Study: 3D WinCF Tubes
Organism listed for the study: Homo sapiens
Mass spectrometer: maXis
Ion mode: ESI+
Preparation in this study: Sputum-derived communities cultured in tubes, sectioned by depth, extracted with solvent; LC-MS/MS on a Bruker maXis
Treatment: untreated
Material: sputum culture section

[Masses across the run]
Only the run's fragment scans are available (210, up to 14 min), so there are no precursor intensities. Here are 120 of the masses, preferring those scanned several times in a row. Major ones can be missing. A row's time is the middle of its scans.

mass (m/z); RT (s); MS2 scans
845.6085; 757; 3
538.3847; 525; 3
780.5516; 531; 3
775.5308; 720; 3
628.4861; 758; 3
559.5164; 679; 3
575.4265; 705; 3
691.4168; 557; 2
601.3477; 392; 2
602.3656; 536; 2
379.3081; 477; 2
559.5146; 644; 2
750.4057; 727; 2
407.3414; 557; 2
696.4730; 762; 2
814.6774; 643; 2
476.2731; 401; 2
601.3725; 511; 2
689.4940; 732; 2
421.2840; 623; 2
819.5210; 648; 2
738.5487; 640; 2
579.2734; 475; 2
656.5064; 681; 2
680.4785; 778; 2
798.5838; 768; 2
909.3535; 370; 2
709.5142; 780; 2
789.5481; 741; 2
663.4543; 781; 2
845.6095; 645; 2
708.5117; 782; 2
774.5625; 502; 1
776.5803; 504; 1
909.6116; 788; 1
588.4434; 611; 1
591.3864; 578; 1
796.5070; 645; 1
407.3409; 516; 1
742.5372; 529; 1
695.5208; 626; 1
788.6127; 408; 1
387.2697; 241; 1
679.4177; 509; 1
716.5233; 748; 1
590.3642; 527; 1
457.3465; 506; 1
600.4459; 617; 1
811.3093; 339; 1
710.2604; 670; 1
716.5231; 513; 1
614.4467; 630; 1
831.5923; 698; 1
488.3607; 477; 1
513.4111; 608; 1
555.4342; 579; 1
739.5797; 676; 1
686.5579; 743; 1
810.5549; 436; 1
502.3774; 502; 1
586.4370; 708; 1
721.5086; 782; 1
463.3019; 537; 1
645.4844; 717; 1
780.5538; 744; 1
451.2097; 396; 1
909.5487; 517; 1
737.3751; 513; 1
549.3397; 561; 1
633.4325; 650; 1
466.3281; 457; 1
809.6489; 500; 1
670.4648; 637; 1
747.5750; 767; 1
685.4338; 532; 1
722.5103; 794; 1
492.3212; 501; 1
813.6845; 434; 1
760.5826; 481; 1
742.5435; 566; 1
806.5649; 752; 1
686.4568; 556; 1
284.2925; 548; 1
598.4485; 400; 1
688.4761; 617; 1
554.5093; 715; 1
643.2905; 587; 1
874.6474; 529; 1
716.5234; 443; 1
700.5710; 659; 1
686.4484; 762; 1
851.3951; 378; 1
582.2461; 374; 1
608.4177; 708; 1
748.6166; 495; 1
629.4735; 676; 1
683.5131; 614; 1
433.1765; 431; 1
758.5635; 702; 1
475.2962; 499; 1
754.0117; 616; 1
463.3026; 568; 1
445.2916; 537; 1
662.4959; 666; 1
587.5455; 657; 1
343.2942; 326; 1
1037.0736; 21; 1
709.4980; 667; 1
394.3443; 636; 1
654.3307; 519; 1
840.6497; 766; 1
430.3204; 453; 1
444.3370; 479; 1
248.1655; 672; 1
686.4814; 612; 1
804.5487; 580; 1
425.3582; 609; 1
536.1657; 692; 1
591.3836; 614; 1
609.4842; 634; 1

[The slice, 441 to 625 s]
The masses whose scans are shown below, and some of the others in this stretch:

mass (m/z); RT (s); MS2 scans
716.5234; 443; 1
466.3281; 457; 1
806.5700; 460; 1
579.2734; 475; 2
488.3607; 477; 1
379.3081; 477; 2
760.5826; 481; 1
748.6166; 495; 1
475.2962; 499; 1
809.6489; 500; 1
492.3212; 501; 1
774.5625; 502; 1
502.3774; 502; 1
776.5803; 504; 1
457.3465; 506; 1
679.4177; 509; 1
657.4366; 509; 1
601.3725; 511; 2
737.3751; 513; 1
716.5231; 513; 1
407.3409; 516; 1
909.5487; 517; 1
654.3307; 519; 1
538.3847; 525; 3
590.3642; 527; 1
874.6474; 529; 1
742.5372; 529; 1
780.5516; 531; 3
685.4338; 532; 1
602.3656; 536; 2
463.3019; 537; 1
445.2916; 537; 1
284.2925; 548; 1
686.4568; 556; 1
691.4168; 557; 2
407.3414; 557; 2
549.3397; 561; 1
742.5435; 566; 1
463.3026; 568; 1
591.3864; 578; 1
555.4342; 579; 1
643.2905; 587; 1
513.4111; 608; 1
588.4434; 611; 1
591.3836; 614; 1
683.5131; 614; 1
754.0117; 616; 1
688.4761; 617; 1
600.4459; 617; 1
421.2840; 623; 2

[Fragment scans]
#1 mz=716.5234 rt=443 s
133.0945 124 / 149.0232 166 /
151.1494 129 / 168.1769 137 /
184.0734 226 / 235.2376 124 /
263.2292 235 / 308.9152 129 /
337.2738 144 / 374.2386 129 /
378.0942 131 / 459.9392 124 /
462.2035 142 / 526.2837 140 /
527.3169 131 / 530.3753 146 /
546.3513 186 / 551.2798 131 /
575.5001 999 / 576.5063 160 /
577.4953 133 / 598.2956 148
Best ion formula, uncertain: C39H75NO8P+.

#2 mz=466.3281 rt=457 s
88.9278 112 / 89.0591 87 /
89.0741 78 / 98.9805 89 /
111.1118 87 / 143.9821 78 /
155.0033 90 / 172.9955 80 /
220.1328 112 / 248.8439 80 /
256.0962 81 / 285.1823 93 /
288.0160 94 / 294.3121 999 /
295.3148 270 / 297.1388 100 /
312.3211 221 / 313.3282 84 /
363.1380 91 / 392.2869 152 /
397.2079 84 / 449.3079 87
A weak lead: LPE O-18:1, C23H48NO6P, [M+H]+.
Peaks:
- 220.1328 = C13H18NO2+
- 285.1823 = C12H30O5P+
- 294.3121 = C20H40N+

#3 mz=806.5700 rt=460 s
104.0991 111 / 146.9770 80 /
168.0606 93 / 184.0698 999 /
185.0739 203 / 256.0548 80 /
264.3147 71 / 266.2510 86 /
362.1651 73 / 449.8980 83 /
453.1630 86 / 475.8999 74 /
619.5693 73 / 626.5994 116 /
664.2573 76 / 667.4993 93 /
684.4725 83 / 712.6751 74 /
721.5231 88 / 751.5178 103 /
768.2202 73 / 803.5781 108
Best ion formula, uncertain: C46H81NO8P+.

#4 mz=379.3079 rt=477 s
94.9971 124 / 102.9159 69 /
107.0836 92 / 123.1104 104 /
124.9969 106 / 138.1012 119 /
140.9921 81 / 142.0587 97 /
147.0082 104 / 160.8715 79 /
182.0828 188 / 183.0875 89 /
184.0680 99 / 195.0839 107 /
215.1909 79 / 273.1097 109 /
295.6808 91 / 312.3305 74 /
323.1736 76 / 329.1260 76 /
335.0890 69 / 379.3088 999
Best ion formula, uncertain: C24H40N2Na+. This scan alone may not settle the call.

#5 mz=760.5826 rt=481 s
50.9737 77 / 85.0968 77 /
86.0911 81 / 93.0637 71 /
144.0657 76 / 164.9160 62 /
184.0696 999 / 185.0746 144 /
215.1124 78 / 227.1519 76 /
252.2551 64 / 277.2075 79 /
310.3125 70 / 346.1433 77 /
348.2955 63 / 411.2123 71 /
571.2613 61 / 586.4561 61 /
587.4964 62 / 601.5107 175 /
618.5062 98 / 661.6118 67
Composition C42H83NO8P+; not identified further.

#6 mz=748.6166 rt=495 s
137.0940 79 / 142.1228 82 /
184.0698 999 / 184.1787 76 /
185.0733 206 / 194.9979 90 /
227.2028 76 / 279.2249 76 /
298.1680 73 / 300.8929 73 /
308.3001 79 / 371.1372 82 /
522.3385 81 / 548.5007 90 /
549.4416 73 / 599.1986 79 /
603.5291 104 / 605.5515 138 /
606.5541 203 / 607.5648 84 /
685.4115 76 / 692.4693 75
Best ion formula, uncertain: C42H87NO7P+.

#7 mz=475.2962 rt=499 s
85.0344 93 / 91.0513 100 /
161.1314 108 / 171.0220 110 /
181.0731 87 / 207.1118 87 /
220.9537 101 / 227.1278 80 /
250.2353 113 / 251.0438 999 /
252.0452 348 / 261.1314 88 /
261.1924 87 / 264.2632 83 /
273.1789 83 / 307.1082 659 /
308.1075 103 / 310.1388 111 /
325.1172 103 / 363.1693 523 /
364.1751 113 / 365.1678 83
Best ion formula, uncertain: C28H44O4P+.
Peaks:
- 161.1314 = C12H17+
- 251.0438 = C12H12O4P+
- 307.1082 = C16H20O4P+
- 363.1693 = C20H28O4P+
Ranked candidates for C28H43O4P [M+H]+:
- CC(C)(C)CC(C)(C)c1ccc(OP(=O)(O)Oc2ccc(C(C)(C)CC(C)(C)C)cc2)cc1, p=30%
- bis(4-tert-butylphenyl) 2-ethylhexyl phosphate, CCCCC(CC)COP(=O)(Oc1ccc(C(C)(C)C)cc1)Oc1ccc(C(C)(C)C)cc1, p=7%
- bis(2,4-ditert-butylphenyl) hydrogen phosphate, CC(C)(C)c1ccc(OP(=O)(O)Oc2ccc(C(C)(C)C)cc2C(C)(C)C)c(C(C)(C)C)c1, p=6%
- bis(4-octylphenyl) hydrogen phosphate, CCCCCCCCc1ccc(OP(=O)(O)Oc2ccc(CCCCCCCC)cc2)cc1, p=5%
- not listed, p=52%

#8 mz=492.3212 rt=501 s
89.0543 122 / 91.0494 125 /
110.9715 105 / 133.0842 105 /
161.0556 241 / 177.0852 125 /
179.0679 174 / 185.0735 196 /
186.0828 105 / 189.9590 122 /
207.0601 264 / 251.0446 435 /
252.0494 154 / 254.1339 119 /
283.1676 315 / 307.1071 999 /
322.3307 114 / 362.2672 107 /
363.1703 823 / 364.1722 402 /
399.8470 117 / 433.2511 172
Best ion formula, uncertain: C30H42N3O3+. This scan alone may not settle the call.
Peaks:
- 91.0494 = C2H7N2O2+
- 283.1676 = C19H23O2+
- 307.1071 = C18H15N2O3+
- 362.2672 = C22H36NO3+
- 363.1703 = C22H23N2O3+

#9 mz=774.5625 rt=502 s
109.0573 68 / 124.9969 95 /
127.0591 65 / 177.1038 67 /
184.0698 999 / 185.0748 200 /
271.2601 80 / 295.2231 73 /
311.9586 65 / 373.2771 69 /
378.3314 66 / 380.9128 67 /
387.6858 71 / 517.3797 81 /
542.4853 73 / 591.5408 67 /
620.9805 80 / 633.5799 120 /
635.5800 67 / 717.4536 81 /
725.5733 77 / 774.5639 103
Best ion formula, uncertain: C42H81NO9P+.

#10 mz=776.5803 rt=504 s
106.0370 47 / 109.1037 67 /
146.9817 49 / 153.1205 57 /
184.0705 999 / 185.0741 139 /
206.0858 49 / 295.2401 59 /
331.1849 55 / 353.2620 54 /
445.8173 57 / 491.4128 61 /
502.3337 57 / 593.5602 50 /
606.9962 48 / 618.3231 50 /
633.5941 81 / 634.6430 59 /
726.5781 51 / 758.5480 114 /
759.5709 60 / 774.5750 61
Best ion formula, uncertain: C42H83NO9P+.

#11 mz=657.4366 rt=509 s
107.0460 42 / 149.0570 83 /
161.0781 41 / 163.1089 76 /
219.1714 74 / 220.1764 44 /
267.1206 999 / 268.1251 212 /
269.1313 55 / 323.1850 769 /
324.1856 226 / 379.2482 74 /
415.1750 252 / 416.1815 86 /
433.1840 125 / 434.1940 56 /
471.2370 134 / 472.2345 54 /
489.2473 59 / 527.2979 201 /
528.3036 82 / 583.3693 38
Tentatively CC(C)(C)c1cc(CCC(=O)OCC(CO)(CO)COC(=O)CCc2cc(C(C)(C)C)c(O)c(C(C)(C)C)c2)cc(C(C)(C)C)c1O (C39H60O8, [M+H]+).
Peaks:
- 267.1206 = C14H19O5+
- 323.1850 = C18H27O5+
- 379.2482 = C22H35O5+
- 415.1750 = C23H27O7+
- 433.1840 = C23H29O8+
- 471.2370 = C27H35O7+
- 489.2473 = C27H37O8+
- 527.2979 = C31H43O7+
Ranked candidates for C39H60O8 [M+H]+:
- CC(C)(C)c1cc(CCC(=O)OCC(CO)(CO)COC(=O)CCc2cc(C(C)(C)C)c(O)c(C(C)(C)C)c2)cc(C(C)(C)C)c1O, p=64%
- CC(C)(C)c1cc(CCC(=O)OCC(C)(COC(=O)CCc2cc(C(C)(C)C)c(O)c(C(C)(C)C)c2)C(O)O)cc(C(C)(C)C)c1O, p=7%
- not listed, p=29%

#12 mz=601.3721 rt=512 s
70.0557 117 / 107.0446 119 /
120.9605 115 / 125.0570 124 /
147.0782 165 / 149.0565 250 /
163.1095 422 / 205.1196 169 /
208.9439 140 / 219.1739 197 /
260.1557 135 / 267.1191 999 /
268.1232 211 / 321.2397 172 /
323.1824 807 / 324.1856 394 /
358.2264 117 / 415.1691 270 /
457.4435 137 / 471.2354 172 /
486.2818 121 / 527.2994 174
Best ion formula, uncertain: C35H53O8+. This scan alone may not settle the call.

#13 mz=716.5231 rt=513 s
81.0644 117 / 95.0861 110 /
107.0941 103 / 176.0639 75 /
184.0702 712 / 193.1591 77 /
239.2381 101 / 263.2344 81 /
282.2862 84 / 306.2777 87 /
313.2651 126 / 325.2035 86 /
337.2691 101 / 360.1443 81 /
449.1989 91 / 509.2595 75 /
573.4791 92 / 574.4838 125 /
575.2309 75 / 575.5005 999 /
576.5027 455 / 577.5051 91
Composition C39H75NO8P+; not identified further.
Peaks:
- 95.0861 = C7H11+
- 193.1591 = C13H21O+
- 239.2381 = C16H31O+
- 263.2344 = C18H31O+
- 306.2777 = C20H36NO+
- 574.4838 = C36H64NO4+
- 575.5005 = C37H67O4+

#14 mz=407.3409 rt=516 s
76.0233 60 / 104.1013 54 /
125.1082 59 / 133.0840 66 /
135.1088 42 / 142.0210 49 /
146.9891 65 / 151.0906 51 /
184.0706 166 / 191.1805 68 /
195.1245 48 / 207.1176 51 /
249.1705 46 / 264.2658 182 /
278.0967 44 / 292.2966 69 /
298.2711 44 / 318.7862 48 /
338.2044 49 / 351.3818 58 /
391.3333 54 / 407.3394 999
Small ions: 125.1082 C7H13N2+.

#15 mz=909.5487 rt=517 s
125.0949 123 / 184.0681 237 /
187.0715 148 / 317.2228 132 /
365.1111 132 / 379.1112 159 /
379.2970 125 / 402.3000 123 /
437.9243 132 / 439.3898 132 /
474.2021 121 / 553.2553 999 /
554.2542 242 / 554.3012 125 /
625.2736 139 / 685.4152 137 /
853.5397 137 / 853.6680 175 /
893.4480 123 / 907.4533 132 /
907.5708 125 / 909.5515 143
A weak lead: PI 38:4, C47H83O13P, [M+Na]+. This scan alone may not settle the call.
Peaks:
- 125.0949 = C8H13O+
- 625.2736 = C29H47NaO11P+
- 909.5515 = C47H83NaO13P+ precursor

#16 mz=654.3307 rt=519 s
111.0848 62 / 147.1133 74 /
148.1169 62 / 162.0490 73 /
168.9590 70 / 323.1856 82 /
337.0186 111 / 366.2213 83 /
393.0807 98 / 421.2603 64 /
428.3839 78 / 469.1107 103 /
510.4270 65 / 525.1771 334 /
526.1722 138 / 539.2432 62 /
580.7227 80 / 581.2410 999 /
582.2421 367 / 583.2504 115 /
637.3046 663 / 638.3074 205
Best ion formula, uncertain: C33H54NO8P2+. This spectrum alone may not be enough to confirm it.
Peaks:
- 323.1856 = C18H27O5+
- 525.1771 = C25H35O8P2+
- 526.1722 = C24H34NO8P2+
- 539.2432 = C31H41O4P2+
- 581.2410 = C29H43O8P2+ loss of C4H11N
- 637.3046 = C33H51O8P2+ loss of NH3
Ranked candidates for C33H50O8P2 [M+NH4]+:
- CC(C)(C)c1ccc(OP2(=O)OCC3(CO2)COP(=O)(Oc2ccc(C(C)(C)C)cc2C(C)(C)C)OC3)c(C(C)(C)C)c1, p=34%
- not listed, p=66%

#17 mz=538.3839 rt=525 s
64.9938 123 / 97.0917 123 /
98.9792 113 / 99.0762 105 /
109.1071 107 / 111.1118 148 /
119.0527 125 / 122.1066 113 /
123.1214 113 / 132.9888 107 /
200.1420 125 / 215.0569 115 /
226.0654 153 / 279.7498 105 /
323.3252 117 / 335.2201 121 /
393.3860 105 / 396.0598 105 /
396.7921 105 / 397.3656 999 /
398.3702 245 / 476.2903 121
LPE 22:0, C27H56NO7P, [M+H]+; lysophosphatidylethanolamine by its class-specific fragments. Branching and the place of the chain on the backbone are not determined.
Peaks:
- 200.1420 = C14H18N+
- 397.3656 = C25H49O3+

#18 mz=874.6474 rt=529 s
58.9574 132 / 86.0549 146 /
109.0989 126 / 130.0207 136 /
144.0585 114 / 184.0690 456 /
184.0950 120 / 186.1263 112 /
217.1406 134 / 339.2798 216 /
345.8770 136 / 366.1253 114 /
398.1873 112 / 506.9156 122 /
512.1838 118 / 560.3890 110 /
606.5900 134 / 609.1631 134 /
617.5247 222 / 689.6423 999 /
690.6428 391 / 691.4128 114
Level 3: PS 42:1 | C48H92NO10P | [M+H]+.
Peaks:
- 184.0950 = C9H14NO3+
- 186.1263 = C13H16N+
- 560.3890 = C26H59NO9P+
- 617.5247 = C36H74O5P+
- 689.6423 = C45H85O4+

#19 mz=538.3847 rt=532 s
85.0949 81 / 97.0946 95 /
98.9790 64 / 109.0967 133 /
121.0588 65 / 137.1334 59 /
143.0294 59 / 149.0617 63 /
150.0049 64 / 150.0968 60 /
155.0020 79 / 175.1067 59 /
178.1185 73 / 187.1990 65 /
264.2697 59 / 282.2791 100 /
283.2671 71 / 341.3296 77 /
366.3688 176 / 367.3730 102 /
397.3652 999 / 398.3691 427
Lipid: LPE 22:0 (C27H56NO7P, [M+H]+). The spectrum gives chain length, not branching or attachment site.
Peaks:
- 137.1334 = C10H17+
- 264.2697 = C18H34N+
- 282.2791 = C18H36NO+
- 366.3688 = C24H48NO+
- 397.3652 = C25H49O3+

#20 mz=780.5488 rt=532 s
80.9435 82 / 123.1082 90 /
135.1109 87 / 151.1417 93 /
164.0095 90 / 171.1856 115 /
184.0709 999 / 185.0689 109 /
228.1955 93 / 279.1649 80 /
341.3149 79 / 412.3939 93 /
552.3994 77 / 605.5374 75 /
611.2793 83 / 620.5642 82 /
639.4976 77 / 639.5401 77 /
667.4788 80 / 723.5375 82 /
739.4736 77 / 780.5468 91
Fragments are those of a phosphatidylcholine. Mass fits PC 36:5, C44H78NO8P, as [M+H]+.
Peaks:
- 164.0095 = C4H7NO4P+
- 228.1955 = C13H26NO2+
- 412.3939 = C29H50N+
- 552.3994 = C28H59NO7P+
- 780.5468 = C44H79NO8P+ precursor

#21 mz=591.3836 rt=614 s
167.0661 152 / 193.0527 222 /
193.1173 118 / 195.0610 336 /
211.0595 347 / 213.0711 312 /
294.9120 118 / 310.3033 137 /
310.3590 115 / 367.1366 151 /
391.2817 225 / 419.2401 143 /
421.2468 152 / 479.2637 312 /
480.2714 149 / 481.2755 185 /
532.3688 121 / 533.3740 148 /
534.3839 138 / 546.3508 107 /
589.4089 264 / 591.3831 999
Best ion formula, uncertain: C32H56NaO8+. This spectrum alone may not be enough to confirm it.
Peaks:
- 167.0661 = C7H12NaO3+
- 195.0610 = C8H12NaO4+
- 211.0595 = C10H11O5+
- 213.0711 = C8H14NaO5+
- 367.1366 = C16H24NaO8+
- 419.2401 = C22H36NaO6+
- 479.2637 = C24H40NaO8+
- 591.3831 = C32H56NaO8+ precursor

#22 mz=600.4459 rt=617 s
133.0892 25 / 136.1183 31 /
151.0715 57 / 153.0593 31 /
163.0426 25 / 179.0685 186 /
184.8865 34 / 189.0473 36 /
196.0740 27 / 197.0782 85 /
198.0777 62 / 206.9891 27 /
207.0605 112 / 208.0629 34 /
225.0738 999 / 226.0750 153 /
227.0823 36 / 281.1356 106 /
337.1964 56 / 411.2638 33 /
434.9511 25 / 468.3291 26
Likely formula C33H58O8 ([M+NH4]+, ion C33H62NO8+). This scan alone may not settle the call.
Peaks:
- 179.0685 = C10H11O3+
- 225.0738 = C11H13O5+
- 281.1356 = C15H21O5+

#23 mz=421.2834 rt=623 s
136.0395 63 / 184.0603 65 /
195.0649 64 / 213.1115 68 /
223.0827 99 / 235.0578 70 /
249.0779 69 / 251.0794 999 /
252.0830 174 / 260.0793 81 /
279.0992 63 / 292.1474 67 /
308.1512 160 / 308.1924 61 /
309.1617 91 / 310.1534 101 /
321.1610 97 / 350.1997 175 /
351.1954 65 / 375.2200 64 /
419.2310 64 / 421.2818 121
Likely formula C27H36N2O2 ([M+H]+, ion C27H37N2O2+).
Peaks:
- 136.0395 = C7H6NO2+
- 251.0794 = C15H11N2O2+
- 321.1610 = C20H21N2O2+
- 421.2818 = C27H37N2O2+ precursor
Ranked candidates for C27H36N2O2 [M+H]+:
- 1-(2-ethylhexylamino)-4-(pentylamino)anthracene-9,10-dione, CCCCCNc1ccc(NCC(CC)CCCC)c2c1C(=O)c1ccccc1C2=O, p=38%
- CCCCC(CC)CNc1ccc(NCCC(C)C)c2c1C(=O)c1ccccc1C2=O, p=17%
- not listed, p=45%

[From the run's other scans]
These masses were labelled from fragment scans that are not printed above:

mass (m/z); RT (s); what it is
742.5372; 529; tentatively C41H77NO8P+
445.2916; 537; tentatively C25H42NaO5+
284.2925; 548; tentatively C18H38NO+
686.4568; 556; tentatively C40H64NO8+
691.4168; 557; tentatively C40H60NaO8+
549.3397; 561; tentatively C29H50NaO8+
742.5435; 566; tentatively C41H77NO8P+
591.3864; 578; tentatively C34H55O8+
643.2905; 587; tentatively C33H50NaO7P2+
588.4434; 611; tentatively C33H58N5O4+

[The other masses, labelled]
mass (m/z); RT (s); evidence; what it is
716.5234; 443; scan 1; tentatively C39H75NO8P+
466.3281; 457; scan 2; tentatively LPE O-18:1, C23H48NO6P [M+H]+
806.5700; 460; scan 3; tentatively C46H81NO8P+
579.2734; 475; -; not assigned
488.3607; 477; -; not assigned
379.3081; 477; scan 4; tentatively C24H40N2Na+
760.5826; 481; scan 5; probably C42H83NO8P+
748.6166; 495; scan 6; tentatively C42H87NO7P+
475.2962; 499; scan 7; tentatively C28H44O4P+
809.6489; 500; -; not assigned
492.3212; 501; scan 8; tentatively C30H42N3O3+
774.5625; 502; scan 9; tentatively C42H81NO9P+
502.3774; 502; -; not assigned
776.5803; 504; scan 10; tentatively C42H83NO9P+
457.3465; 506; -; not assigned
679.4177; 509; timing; probably [M+Na]+ of the molecule that gives 657.4366 (C39H60O8), usually a lab contaminant
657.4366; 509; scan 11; tentatively CC(C)(C)c1cc(CCC(=O)OCC(CO)(CO)COC(=O)CCc2cc(C(C)(C)C)c(O)c(C(C)(C)C)c2)cc(C(C)(C)C)c1O, C39H60O8 [M+H]+, usually a lab contaminant
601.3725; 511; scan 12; tentatively C35H53O8+
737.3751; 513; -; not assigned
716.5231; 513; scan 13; C39H75NO8P+
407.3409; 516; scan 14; not assigned
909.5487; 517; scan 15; tentatively PI 38:4, C47H83O13P [M+Na]+
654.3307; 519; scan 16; tentatively C33H54NO8P2+
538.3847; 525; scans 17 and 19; LPE 22:0, C27H56NO7P [M+H]+
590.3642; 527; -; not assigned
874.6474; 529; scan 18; PS 42:1, C48H92NO10P [M+H]+
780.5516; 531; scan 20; PC 36:5, C44H78NO8P [M+H]+
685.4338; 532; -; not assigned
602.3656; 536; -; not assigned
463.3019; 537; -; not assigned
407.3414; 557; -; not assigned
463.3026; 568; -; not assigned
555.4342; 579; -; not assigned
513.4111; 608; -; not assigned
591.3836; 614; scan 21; tentatively C32H56NaO8+
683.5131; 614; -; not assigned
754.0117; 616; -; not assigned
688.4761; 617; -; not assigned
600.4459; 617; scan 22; probably C33H58O8 [M+NH4]+
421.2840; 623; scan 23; probably C27H36N2O2 [M+H]+

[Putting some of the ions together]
- At 509 s, 2 masses probably come from one molecule, tentatively CC(C)(C)c1cc(CCC(=O)OCC(CO)(CO)COC(=O)CCc2cc(C(C)(C)C)c(O)c(C(C)(C)C)c2)cc(C(C)(C)C)c1O (C39H60O8), usually a lab contaminant: 657.4366 [M+H]+ and 679.4177 [M+Na]+.